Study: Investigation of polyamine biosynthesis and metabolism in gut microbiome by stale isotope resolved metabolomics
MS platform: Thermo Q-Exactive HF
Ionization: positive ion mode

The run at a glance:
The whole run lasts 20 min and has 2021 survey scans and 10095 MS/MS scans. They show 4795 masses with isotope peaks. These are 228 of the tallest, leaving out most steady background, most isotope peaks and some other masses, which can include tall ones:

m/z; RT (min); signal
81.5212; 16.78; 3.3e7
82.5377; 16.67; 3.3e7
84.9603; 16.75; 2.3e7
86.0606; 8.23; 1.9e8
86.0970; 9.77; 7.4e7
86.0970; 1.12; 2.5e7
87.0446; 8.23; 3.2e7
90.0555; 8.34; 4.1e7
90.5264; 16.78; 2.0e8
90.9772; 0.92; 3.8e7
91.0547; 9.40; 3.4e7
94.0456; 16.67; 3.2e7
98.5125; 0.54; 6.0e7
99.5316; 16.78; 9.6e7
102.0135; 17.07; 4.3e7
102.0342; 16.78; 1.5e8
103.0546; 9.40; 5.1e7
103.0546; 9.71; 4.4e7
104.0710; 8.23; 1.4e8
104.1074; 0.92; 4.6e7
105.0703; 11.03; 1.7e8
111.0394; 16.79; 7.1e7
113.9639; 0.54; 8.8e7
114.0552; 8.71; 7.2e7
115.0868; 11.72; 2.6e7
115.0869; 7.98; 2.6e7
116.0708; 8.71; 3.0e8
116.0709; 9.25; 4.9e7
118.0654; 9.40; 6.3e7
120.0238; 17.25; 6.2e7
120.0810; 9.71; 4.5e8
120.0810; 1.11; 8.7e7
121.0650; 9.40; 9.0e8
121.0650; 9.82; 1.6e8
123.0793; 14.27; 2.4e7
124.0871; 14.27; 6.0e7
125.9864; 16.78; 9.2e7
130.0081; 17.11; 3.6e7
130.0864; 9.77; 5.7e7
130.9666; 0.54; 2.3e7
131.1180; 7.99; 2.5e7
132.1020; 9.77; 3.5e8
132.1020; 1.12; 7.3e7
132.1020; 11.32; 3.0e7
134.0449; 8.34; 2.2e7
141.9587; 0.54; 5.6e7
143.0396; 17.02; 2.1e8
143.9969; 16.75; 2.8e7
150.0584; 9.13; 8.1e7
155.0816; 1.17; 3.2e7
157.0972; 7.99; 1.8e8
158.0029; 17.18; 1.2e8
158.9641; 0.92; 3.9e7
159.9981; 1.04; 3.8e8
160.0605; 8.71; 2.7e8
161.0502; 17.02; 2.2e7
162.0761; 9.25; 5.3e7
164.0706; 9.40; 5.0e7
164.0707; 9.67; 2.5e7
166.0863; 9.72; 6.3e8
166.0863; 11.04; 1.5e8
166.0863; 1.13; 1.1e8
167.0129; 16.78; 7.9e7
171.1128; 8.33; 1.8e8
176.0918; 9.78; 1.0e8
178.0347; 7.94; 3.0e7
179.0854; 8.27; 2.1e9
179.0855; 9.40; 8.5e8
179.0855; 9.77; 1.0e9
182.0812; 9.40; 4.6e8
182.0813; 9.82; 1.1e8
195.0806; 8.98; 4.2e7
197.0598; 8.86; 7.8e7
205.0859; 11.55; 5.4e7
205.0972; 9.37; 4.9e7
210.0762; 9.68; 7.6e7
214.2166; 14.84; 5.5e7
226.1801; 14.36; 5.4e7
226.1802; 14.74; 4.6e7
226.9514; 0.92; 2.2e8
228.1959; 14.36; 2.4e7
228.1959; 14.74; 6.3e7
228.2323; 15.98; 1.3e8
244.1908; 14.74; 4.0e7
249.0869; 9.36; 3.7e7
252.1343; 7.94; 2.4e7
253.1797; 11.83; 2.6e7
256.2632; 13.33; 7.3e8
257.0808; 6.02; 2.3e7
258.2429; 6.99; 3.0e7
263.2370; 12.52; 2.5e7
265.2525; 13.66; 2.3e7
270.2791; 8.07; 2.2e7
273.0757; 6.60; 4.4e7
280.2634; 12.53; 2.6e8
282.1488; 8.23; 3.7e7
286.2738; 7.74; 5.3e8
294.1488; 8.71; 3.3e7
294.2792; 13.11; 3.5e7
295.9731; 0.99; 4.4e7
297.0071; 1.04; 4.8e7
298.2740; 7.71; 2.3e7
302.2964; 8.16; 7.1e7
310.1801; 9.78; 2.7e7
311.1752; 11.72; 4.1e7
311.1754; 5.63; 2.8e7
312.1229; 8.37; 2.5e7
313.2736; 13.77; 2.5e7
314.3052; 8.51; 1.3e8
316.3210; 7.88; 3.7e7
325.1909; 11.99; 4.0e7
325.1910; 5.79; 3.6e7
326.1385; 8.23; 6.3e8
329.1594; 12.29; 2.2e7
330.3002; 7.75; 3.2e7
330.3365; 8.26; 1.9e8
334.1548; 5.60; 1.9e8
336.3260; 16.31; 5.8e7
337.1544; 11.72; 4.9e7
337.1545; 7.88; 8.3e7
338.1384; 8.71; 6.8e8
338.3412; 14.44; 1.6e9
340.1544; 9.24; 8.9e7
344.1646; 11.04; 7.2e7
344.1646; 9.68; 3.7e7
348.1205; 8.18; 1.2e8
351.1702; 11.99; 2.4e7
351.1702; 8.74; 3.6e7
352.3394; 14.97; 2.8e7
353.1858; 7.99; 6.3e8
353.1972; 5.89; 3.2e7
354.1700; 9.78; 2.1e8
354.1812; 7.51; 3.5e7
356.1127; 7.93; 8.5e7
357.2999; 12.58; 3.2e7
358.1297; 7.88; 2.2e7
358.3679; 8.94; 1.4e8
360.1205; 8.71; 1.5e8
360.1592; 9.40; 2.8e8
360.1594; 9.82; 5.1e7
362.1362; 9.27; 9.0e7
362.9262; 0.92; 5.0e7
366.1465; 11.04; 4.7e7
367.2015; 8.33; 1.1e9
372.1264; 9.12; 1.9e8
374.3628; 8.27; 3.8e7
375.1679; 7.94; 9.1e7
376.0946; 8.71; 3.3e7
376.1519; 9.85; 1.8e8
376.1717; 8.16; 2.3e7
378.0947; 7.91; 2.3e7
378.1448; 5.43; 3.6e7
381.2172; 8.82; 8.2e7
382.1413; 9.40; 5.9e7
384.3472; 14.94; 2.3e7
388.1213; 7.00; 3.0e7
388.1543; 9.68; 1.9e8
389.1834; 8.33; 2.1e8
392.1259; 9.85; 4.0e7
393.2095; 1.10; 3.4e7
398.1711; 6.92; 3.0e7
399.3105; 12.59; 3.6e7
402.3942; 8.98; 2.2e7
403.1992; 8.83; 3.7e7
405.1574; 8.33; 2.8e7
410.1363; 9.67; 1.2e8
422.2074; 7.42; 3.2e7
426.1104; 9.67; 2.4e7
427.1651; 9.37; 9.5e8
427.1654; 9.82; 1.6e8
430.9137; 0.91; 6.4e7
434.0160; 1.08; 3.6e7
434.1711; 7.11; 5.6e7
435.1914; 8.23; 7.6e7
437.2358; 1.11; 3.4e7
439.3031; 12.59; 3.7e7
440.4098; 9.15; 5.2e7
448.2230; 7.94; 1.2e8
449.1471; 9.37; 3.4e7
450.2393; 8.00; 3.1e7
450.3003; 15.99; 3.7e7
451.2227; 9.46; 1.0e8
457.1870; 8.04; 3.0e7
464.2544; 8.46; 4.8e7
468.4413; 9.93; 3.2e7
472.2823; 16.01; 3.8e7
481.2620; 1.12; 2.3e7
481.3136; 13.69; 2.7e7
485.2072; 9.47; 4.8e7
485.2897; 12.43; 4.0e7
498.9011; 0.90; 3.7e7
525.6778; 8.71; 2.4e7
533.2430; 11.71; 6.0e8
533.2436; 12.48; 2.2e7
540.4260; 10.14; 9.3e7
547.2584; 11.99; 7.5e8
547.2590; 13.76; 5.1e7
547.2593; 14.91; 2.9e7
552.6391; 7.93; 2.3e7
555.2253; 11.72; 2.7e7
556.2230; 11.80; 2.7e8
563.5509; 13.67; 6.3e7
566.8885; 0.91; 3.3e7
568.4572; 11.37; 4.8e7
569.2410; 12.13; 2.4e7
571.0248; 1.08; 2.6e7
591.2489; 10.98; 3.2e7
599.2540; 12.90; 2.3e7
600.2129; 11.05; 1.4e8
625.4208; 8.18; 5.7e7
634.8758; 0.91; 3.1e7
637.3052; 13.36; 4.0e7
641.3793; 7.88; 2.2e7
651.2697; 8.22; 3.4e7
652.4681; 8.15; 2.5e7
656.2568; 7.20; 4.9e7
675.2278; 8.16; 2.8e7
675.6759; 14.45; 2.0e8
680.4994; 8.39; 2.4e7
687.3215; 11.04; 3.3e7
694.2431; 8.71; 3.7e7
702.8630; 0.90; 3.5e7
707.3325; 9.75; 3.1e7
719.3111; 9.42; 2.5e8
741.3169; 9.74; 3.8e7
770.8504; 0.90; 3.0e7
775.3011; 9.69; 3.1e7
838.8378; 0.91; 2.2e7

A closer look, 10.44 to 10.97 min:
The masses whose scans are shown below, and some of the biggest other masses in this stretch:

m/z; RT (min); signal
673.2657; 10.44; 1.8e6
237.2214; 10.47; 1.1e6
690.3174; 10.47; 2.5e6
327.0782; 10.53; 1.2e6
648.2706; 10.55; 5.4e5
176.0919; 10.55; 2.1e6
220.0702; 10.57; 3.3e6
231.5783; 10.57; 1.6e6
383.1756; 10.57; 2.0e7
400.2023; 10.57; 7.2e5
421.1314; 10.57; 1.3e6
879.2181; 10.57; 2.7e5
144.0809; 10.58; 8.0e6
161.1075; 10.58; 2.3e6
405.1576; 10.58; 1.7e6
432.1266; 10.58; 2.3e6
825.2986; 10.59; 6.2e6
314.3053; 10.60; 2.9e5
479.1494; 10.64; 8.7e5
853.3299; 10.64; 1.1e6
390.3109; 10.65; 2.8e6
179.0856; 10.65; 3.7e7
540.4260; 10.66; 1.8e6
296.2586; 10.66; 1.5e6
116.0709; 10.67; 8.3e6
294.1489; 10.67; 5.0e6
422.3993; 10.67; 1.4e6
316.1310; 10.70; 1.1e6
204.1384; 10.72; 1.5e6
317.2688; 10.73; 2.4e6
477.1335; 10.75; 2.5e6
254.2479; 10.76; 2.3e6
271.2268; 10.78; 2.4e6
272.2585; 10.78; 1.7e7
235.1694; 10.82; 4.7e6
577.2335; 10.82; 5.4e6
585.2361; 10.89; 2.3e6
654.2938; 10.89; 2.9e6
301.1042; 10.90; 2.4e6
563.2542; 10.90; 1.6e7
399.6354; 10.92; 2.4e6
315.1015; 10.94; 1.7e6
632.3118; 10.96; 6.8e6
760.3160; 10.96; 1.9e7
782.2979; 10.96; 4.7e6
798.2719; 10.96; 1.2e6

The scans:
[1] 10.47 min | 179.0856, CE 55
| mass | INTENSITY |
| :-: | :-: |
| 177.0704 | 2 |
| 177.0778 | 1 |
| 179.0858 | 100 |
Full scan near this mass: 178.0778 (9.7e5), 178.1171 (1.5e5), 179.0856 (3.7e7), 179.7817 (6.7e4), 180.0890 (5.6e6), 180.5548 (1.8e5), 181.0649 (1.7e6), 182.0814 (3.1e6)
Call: The ion is C14H11+. Possibly formed in the source.

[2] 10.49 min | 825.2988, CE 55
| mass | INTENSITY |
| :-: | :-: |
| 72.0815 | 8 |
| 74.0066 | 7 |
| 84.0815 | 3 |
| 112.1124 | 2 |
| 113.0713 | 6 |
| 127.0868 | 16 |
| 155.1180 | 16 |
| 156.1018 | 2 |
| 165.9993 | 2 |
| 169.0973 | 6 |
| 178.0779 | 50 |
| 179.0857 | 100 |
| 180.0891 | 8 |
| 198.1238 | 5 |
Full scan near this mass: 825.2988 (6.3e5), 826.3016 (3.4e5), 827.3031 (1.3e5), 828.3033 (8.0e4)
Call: Small ions: 127.0868 C6H11N2O+, 113.0713 C5H9N2O+, 72.0815 C4H10N+. Formula: undetermined. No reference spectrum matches.

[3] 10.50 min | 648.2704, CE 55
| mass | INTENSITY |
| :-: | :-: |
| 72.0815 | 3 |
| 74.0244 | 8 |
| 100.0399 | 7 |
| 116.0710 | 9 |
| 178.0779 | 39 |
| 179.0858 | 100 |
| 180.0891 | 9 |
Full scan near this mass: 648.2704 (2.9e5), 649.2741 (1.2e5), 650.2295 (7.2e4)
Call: Small ions: 116.0710 C5H10NO2+, 100.0399 C4H6NO2+, 74.0244 C2H4NO2+. Formula: undetermined. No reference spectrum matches.

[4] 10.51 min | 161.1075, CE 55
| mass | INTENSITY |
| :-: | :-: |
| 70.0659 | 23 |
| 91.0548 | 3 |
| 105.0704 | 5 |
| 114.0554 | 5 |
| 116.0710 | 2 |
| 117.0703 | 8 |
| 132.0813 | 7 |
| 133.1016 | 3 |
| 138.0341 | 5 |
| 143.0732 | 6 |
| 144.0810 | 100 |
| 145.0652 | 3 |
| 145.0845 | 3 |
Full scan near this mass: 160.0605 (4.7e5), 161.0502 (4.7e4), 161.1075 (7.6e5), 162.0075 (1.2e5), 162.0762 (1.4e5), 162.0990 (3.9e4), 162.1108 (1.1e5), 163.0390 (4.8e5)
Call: Likely formula C10H12N2 ([M+H]+, ion C10H13N2+). Class: Indoles and derivatives.
Possible structures for C10H12N2 [M+H]+ (probability):
- Tryptamine, NCCc1c[nH]c2ccccc12: 0.20
- other: 0.80
Peaks:
- 144.0810 = C10H10N+ (NH3 lost)
- 132.0813 = C9H10N+ (CH3N lost)
- 117.0703 = C9H9+ (CH4N2 lost)
- 105.0704 = C8H9+ (C2H4N2 lost)
- 70.0659 = C4H8N+ (C6H5N lost)

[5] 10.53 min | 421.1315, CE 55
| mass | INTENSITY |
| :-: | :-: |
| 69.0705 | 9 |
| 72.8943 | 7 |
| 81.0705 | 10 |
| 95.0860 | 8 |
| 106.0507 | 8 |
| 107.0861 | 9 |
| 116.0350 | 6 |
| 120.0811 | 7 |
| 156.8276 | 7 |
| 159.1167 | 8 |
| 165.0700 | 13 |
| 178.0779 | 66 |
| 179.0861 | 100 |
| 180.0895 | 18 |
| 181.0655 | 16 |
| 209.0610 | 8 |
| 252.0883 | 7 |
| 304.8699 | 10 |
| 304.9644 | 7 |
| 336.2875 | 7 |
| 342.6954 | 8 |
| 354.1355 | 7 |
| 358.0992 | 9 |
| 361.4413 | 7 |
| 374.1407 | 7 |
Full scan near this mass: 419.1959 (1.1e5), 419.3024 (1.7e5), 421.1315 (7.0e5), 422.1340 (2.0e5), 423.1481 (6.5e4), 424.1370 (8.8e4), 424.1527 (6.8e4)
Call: Likely formula C25H22N2O2 ([M+K]+, ion C25H22KN2O2+). Class: Fluorenes. This ion alone may not settle the call.
Peaks:
- 209.0610 = C14H9O2+
- 181.0655 = C13H9O+
- 179.0861 = C14H11+
- 178.0779 = C14H10+•
- 165.0700 = C13H9+
- 159.1167 = C12H15+
- 120.0811 = C8H10N+
- 107.0861 = C8H11+
- 95.0860 = C7H11+
- 81.0705 = C6H9+
- 69.0705 = C5H9+

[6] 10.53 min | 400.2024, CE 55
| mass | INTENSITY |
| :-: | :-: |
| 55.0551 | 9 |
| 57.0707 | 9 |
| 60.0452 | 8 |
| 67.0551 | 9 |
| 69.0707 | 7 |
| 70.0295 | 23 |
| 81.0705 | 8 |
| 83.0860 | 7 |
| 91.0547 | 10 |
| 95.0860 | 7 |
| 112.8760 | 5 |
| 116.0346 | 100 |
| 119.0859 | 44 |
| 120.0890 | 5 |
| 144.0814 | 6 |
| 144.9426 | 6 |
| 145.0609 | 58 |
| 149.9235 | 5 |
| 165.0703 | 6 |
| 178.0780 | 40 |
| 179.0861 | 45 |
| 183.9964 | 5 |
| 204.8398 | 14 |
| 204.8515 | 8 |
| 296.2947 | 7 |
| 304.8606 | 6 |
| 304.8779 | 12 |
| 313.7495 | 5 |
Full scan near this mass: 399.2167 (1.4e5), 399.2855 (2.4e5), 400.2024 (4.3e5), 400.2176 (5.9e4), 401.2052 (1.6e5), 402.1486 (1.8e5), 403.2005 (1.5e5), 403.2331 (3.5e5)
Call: Appears at about the same time as scan 5, and together they fit one molecule, C25H22N2O2, as [M+K]+ there and [M+NH4]+ here. So this ion is probably C25H26N3O2+.

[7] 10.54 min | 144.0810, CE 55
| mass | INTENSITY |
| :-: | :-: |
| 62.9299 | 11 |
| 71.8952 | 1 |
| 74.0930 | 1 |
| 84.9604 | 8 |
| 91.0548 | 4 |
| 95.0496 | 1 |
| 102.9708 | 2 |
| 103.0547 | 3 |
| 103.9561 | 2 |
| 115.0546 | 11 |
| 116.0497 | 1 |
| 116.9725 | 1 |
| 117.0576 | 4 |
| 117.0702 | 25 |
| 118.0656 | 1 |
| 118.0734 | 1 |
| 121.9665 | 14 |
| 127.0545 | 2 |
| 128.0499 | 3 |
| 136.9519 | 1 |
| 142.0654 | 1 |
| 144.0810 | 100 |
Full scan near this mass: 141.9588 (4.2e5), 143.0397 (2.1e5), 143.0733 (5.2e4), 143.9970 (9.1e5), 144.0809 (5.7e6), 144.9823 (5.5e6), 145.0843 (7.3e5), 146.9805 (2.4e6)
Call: Elutes with scan 4, and together they fit one molecule, C10H12N2, as [M+H]+ there and [M+H-NH3]+ here. The ion is then C10H10N+.
Peaks:
- 144.0810 = precursor
- 128.0499 = C9H6N+ (CH4 lost)
- 127.0545 = C10H7+ (NH3 lost)
- 117.0702 = C9H9+ (HCN lost)
- 117.0576 = C8H7N+•
- 115.0546 = C9H7+ (CH3N lost)
- 103.0547 = C8H7+ (C2H3N lost)
- 91.0548 = C7H7+ (C3H3N lost)

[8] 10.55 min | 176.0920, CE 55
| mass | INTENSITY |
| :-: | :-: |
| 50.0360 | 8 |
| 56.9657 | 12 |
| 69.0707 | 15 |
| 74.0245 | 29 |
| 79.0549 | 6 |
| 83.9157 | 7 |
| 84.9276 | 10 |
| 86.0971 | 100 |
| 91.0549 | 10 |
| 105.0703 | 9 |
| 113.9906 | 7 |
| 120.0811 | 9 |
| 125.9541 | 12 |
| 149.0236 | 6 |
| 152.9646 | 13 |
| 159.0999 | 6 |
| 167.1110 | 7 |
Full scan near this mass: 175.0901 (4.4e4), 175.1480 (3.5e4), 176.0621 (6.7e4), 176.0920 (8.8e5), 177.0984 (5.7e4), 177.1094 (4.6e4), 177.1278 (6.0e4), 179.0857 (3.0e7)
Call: Likely formula C7H13NO4 ([M+H]+, ion C7H14NO4+). The call may need more than this one scan.
Possible structures for C7H13NO4 [M+H]+ (probability):
- 2-(carboxyamino)-4-methylpentanoic acid, CC(C)CC(NC(=O)O)C(=O)O (in silico): 0.11
- other: 0.89
Peaks:
- 86.0971 = C5H12N+ (C2H2O4 lost)
- 79.0549 = C6H7+
- 74.0245 = C2H4NO2+
- 69.0707 = C5H9+

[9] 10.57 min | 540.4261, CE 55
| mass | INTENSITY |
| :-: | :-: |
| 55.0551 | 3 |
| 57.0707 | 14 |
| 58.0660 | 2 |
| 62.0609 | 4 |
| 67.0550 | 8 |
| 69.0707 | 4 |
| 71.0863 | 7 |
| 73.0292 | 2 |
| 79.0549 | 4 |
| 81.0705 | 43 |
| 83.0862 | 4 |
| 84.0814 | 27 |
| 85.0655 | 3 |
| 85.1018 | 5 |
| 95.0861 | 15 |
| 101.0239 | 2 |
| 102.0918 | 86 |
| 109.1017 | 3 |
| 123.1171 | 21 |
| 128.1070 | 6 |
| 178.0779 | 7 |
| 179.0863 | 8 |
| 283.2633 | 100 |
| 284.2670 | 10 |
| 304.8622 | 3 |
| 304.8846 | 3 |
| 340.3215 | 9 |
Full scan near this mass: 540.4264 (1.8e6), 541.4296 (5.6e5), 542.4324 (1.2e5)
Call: Likely formula C31H57NO6 ([M+H]+, ion C31H58NO6+).
Possible structures for C31H57NO6 [M+H]+ (probability):
- CCCCCCCCCCCCCCCC(=O)OCCN1C(C)(C)CC(OC(=O)CCC(=O)O)CC1(C)C (in silico): 0.18
- other: 0.82
Peaks:
- 179.0863 = C14H11+
- 128.1070 = C7H14NO+
- 123.1171 = C9H15+
- 102.0918 = C5H12NO+
- 95.0861 = C7H11+
- 85.1018 = C6H13+
- 84.0814 = C5H10N+
- 81.0705 = C6H9+
- 79.0549 = C6H7+
- 71.0863 = C5H11+
- 67.0550 = C5H7+
- 57.0707 = C4H9+

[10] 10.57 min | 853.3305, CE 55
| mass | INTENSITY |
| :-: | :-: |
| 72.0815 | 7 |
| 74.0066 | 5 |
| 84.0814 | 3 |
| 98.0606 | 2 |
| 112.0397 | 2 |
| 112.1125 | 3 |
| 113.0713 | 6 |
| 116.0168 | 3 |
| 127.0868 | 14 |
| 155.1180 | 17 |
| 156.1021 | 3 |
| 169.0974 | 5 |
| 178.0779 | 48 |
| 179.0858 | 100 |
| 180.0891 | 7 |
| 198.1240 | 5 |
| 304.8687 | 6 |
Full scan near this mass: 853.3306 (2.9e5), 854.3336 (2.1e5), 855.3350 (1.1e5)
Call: Small ions: 127.0868 C6H11N2O+, 113.0713 C5H9N2O+, 72.0815 C4H10N+. Formula: undetermined. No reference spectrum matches.

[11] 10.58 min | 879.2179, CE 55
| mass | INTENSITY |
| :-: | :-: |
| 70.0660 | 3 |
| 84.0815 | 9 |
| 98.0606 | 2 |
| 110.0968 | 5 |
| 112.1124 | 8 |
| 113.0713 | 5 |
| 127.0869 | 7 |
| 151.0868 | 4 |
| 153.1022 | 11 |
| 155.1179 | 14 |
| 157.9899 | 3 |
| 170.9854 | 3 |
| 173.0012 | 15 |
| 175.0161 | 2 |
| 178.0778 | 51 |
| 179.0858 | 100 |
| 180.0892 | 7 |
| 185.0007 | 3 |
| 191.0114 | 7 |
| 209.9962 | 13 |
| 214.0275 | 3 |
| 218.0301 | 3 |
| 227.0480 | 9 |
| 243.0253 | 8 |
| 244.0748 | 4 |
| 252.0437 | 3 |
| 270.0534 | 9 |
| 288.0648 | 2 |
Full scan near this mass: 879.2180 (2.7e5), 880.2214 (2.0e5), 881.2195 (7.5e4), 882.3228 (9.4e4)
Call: Small ions: 127.0869 C6H11N2O+, 112.1124 C7H14N+, 84.0815 C5H10N+. Formula: undetermined. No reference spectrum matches.

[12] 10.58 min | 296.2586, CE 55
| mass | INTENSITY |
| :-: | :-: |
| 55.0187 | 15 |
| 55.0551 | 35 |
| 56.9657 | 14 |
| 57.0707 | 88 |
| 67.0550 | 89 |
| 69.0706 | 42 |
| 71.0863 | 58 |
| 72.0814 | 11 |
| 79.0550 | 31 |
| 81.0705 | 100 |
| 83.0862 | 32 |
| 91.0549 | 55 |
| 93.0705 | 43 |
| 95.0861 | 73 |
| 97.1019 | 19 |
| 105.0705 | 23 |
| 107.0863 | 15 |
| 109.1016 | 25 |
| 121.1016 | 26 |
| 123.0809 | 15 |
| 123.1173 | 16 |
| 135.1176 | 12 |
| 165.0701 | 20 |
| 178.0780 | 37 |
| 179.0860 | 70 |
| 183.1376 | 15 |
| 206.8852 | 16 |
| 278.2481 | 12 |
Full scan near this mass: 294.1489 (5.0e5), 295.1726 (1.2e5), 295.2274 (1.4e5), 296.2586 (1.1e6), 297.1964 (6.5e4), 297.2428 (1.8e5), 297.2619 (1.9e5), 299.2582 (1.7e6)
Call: The ion is C18H34NO2+.
Peaks:
- 135.1176 = C10H15+
- 123.1173 = C9H15+
- 123.0809 = C8H11O+
- 121.1016 = C9H13+
- 109.1016 = C8H13+
- 107.0863 = C8H11+
- 105.0705 = C8H9+
- 97.1019 = C7H13+
- 95.0861 = C7H11+
- 93.0705 = C7H9+
- 91.0549 = C7H7+
- 83.0862 = C6H11+
- 81.0705 = C6H9+
- 79.0550 = C6H7+
- 71.0863 = C5H11+
- 69.0706 = C5H9+
- 67.0550 = C5H7+
- 57.0707 = C4H9+
- 55.0551 = C4H7+
- 55.0187 = C3H3O+

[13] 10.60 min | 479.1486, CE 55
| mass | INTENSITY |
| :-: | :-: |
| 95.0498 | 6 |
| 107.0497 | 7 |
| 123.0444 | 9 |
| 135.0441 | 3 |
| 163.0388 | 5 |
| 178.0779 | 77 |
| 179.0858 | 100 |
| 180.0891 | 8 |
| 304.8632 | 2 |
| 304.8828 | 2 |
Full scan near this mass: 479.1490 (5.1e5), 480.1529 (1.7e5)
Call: Ion C21H22F3N6O2S+; neutral C21H21F3N6O2S, RDBE 13; structure open.
Peaks:
- 178.0779 = C9H9FN3+
- 123.0444 = C7H7O2+
- 107.0497 = C7H7O+

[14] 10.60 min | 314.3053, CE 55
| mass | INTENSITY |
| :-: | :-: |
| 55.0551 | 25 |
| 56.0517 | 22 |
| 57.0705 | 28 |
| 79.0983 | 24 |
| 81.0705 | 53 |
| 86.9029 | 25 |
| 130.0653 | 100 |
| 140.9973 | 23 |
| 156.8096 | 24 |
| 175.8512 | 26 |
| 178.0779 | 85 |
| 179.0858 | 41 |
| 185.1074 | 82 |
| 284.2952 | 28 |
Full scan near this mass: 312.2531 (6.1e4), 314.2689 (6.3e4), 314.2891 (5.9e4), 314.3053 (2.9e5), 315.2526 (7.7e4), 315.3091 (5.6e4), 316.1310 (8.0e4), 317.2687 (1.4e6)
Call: The ion is C19H40NO2+. Much of the strong signal is not assigned to this ion.

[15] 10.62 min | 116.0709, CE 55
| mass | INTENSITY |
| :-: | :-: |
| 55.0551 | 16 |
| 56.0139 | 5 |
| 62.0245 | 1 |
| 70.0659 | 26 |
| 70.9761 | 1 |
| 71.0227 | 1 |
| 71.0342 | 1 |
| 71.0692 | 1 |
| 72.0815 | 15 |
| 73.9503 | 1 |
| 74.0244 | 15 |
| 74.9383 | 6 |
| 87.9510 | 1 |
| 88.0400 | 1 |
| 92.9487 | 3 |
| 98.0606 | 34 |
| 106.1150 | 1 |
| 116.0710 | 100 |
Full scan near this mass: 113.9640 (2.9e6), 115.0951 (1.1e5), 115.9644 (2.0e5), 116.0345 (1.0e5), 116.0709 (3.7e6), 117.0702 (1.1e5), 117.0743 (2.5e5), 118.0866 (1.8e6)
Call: Likely formula C5H9NO2 ([M+H]+, ion C5H10NO2+).
Possible structures for C5H9NO2 [M+H]+ (probability):
- pyrrolidine-1-carboxylic acid, O=C(O)N1CCCC1: 0.13
- other: 0.87
Peaks:
- 116.0710 = precursor
- 98.0606 = C5H8NO+ (H2O lost)
- 88.0400 = C3H6NO2+ (C2H4 lost)
- 74.0244 = C2H4NO2+ (C3H6 lost)
- 72.0815 = C4H10N+ (CO2 lost)
- 70.0659 = C4H8N+ (CH2O2 lost)
- 56.0139 = C2H2NO+ (C3H8O lost)
- 55.0551 = C4H7+ (CH3NO2 lost)

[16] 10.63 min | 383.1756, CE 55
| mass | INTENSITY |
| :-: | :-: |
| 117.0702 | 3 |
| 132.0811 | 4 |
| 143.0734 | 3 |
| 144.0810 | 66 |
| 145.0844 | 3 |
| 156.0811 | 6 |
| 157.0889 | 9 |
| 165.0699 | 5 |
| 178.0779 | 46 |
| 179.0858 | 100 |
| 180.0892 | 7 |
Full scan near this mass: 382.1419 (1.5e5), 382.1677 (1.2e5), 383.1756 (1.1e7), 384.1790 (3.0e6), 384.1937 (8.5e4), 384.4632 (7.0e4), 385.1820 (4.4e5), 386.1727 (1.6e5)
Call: Elutes with scan 5, and the two masses fit one molecule, C25H22N2O2, as [M+K]+ there and [M+H]+ here. So this ion is probably C25H23N2O2+.
Possible structures for C25H22N2O2 [M+H]+ (probability):
- 9H-fluoren-9-ylmethyl N-[2-(1H-indol-3-yl)ethyl]carbamate, O=C(NCCc1c[nH]c2ccccc12)OCC1c2ccccc2-c2ccccc21 (in silico): 0.14
- other: 0.86
Peaks:
- 179.0858 = C14H11+
- 178.0779 = C14H10+•
- 165.0699 = C13H9+
- 156.0811 = C11H10N+
- 144.0810 = C10H10N+

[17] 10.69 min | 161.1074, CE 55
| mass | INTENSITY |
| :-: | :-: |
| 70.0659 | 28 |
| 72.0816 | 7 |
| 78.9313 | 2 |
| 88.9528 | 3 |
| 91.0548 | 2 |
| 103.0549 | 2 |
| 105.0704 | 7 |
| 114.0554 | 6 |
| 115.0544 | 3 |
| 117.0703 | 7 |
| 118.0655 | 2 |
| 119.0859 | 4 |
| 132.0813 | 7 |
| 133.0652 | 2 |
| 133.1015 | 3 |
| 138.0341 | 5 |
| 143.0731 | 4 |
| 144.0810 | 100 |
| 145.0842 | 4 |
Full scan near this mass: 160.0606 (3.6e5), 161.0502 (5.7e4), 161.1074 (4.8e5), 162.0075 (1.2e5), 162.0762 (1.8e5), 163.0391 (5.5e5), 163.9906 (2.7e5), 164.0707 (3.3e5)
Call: Likely Tryptamine, NCCc1c[nH]c2ccccc12 (C10H12N2, [M+H]+). Class: Indoles and derivatives.
Possible structures for C10H12N2 [M+H]+ (probability):
- Tryptamine, NCCc1c[nH]c2ccccc12: 0.78
- other: 0.22
Peaks:
- 144.0810 = C10H10N+ (NH3 lost)
- 132.0813 = C9H10N+ (CH3N lost)
- 117.0703 = C9H9+ (CH4N2 lost)
- 105.0704 = C8H9+ (C2H4N2 lost)
- 72.0816 = C4H10N+ (C6H3N lost)
- 70.0659 = C4H8N+ (C6H5N lost)

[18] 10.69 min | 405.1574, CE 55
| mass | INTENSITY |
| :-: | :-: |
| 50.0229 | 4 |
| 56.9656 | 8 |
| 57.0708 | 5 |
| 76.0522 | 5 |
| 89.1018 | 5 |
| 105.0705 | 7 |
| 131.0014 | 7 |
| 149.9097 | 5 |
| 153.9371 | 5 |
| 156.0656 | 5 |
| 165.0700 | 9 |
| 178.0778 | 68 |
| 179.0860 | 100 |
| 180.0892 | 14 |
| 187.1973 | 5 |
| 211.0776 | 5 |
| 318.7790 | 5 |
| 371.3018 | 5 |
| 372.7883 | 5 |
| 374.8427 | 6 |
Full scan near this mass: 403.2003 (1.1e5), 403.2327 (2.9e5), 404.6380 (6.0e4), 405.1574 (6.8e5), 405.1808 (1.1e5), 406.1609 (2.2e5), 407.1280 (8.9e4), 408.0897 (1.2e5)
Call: Comes out with scan 5, and the two masses fit one molecule, C25H22N2O2, as [M+K]+ there and [M+Na]+ here. That would make the ion C25H22N2NaO2+.
Peaks:
- 179.0860 = C14H11+
- 178.0778 = C14H10+•
- 165.0700 = C13H9+
- 105.0705 = C8H9+
- 57.0708 = C4H9+

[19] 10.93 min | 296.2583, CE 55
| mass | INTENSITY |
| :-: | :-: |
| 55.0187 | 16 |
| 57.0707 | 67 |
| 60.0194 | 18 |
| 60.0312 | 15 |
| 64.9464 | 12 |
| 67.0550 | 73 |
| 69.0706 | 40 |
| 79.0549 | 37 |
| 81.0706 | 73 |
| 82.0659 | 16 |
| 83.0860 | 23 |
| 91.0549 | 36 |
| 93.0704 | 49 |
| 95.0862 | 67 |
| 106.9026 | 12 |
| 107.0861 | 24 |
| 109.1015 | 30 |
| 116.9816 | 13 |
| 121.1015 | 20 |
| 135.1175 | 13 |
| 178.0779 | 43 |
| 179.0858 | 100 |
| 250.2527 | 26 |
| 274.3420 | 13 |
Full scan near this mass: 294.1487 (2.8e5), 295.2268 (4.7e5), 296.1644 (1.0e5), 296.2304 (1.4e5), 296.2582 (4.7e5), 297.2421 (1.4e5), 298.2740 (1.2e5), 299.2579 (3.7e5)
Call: The ion is C18H34NO2+.
Peaks:
- 135.1175 = C10H15+
- 121.1015 = C9H13+
- 109.1015 = C8H13+
- 107.0861 = C8H11+
- 95.0862 = C7H11+
- 93.0704 = C7H9+
- 91.0549 = C7H7+
- 83.0860 = C6H11+
- 81.0706 = C6H9+
- 79.0549 = C6H7+
- 69.0706 = C5H9+
- 67.0550 = C5H7+
- 57.0707 = C4H9+
- 55.0187 = C3H3O+

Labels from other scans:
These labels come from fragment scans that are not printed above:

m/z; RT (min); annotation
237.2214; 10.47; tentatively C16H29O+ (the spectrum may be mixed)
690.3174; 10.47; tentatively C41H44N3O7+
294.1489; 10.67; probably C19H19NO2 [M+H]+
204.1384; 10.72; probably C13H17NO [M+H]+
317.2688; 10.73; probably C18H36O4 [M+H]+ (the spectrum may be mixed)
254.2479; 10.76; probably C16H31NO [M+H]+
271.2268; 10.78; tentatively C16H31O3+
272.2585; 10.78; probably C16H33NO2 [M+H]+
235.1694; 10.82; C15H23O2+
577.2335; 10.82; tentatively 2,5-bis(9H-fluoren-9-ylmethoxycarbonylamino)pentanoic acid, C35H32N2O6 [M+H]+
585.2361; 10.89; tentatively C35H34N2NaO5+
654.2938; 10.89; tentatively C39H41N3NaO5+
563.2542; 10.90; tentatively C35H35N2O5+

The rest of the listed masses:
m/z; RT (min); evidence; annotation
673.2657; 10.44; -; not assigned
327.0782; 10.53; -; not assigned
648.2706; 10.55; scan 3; not assigned
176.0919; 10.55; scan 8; probably C7H13NO4 [M+H]+
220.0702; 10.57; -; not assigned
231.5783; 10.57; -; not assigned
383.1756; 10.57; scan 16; probably C25H22N2O2 [M+H]+
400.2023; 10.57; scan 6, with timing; probably [M+NH4]+ of the molecule that gives 383.1756 (C25H22N2O2)
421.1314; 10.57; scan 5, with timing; probably [M+K]+ of the molecule that gives 383.1756 (C25H22N2O2)
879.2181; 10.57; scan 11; not assigned
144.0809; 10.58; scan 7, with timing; probably [M+H-NH3]+ of the molecule that gives 161.1075 (likely Tryptamine)
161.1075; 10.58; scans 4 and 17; likely Tryptamine, C10H12N2 [M+H]+
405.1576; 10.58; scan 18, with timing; probably [M+Na]+ of the molecule that gives 383.1756 (C25H22N2O2)
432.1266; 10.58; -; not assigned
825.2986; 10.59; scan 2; not assigned
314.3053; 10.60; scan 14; probably C19H40NO2+ (the spectrum may be mixed)
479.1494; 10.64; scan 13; C21H22F3N6O2S+
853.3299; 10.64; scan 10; not assigned
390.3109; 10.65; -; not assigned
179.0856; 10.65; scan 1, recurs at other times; probably C14H11+ (perhaps background, or a peak's tail)
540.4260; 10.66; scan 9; probably C31H57NO6 [M+H]+
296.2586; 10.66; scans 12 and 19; C18H34NO2+
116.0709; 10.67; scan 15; probably C5H9NO2 [M+H]+
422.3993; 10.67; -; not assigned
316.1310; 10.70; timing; probably [M+Na]+ of the molecule that gives 294.1489 (C19H19NO2)
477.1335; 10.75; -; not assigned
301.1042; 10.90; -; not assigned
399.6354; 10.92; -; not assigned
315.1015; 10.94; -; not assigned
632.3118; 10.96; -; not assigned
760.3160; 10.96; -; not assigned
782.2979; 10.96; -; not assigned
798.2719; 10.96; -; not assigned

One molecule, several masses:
- At 10.57 min, 4 masses probably come from one molecule, C25H22N2O2: 383.1756 [M+H]+, 405.1576 [M+Na]+, 400.2023 [M+NH4]+ and 421.1314 [M+K]+.
- At 10.58 min, 2 masses probably come from one molecule, likely Tryptamine (C10H12N2): 161.1075 [M+H]+ and 144.0809 [M+H-NH3]+.
- At 10.67 min, 2 masses probably come from one molecule, C19H19NO2: 294.1489 [M+H]+ and 316.1310 [M+Na]+.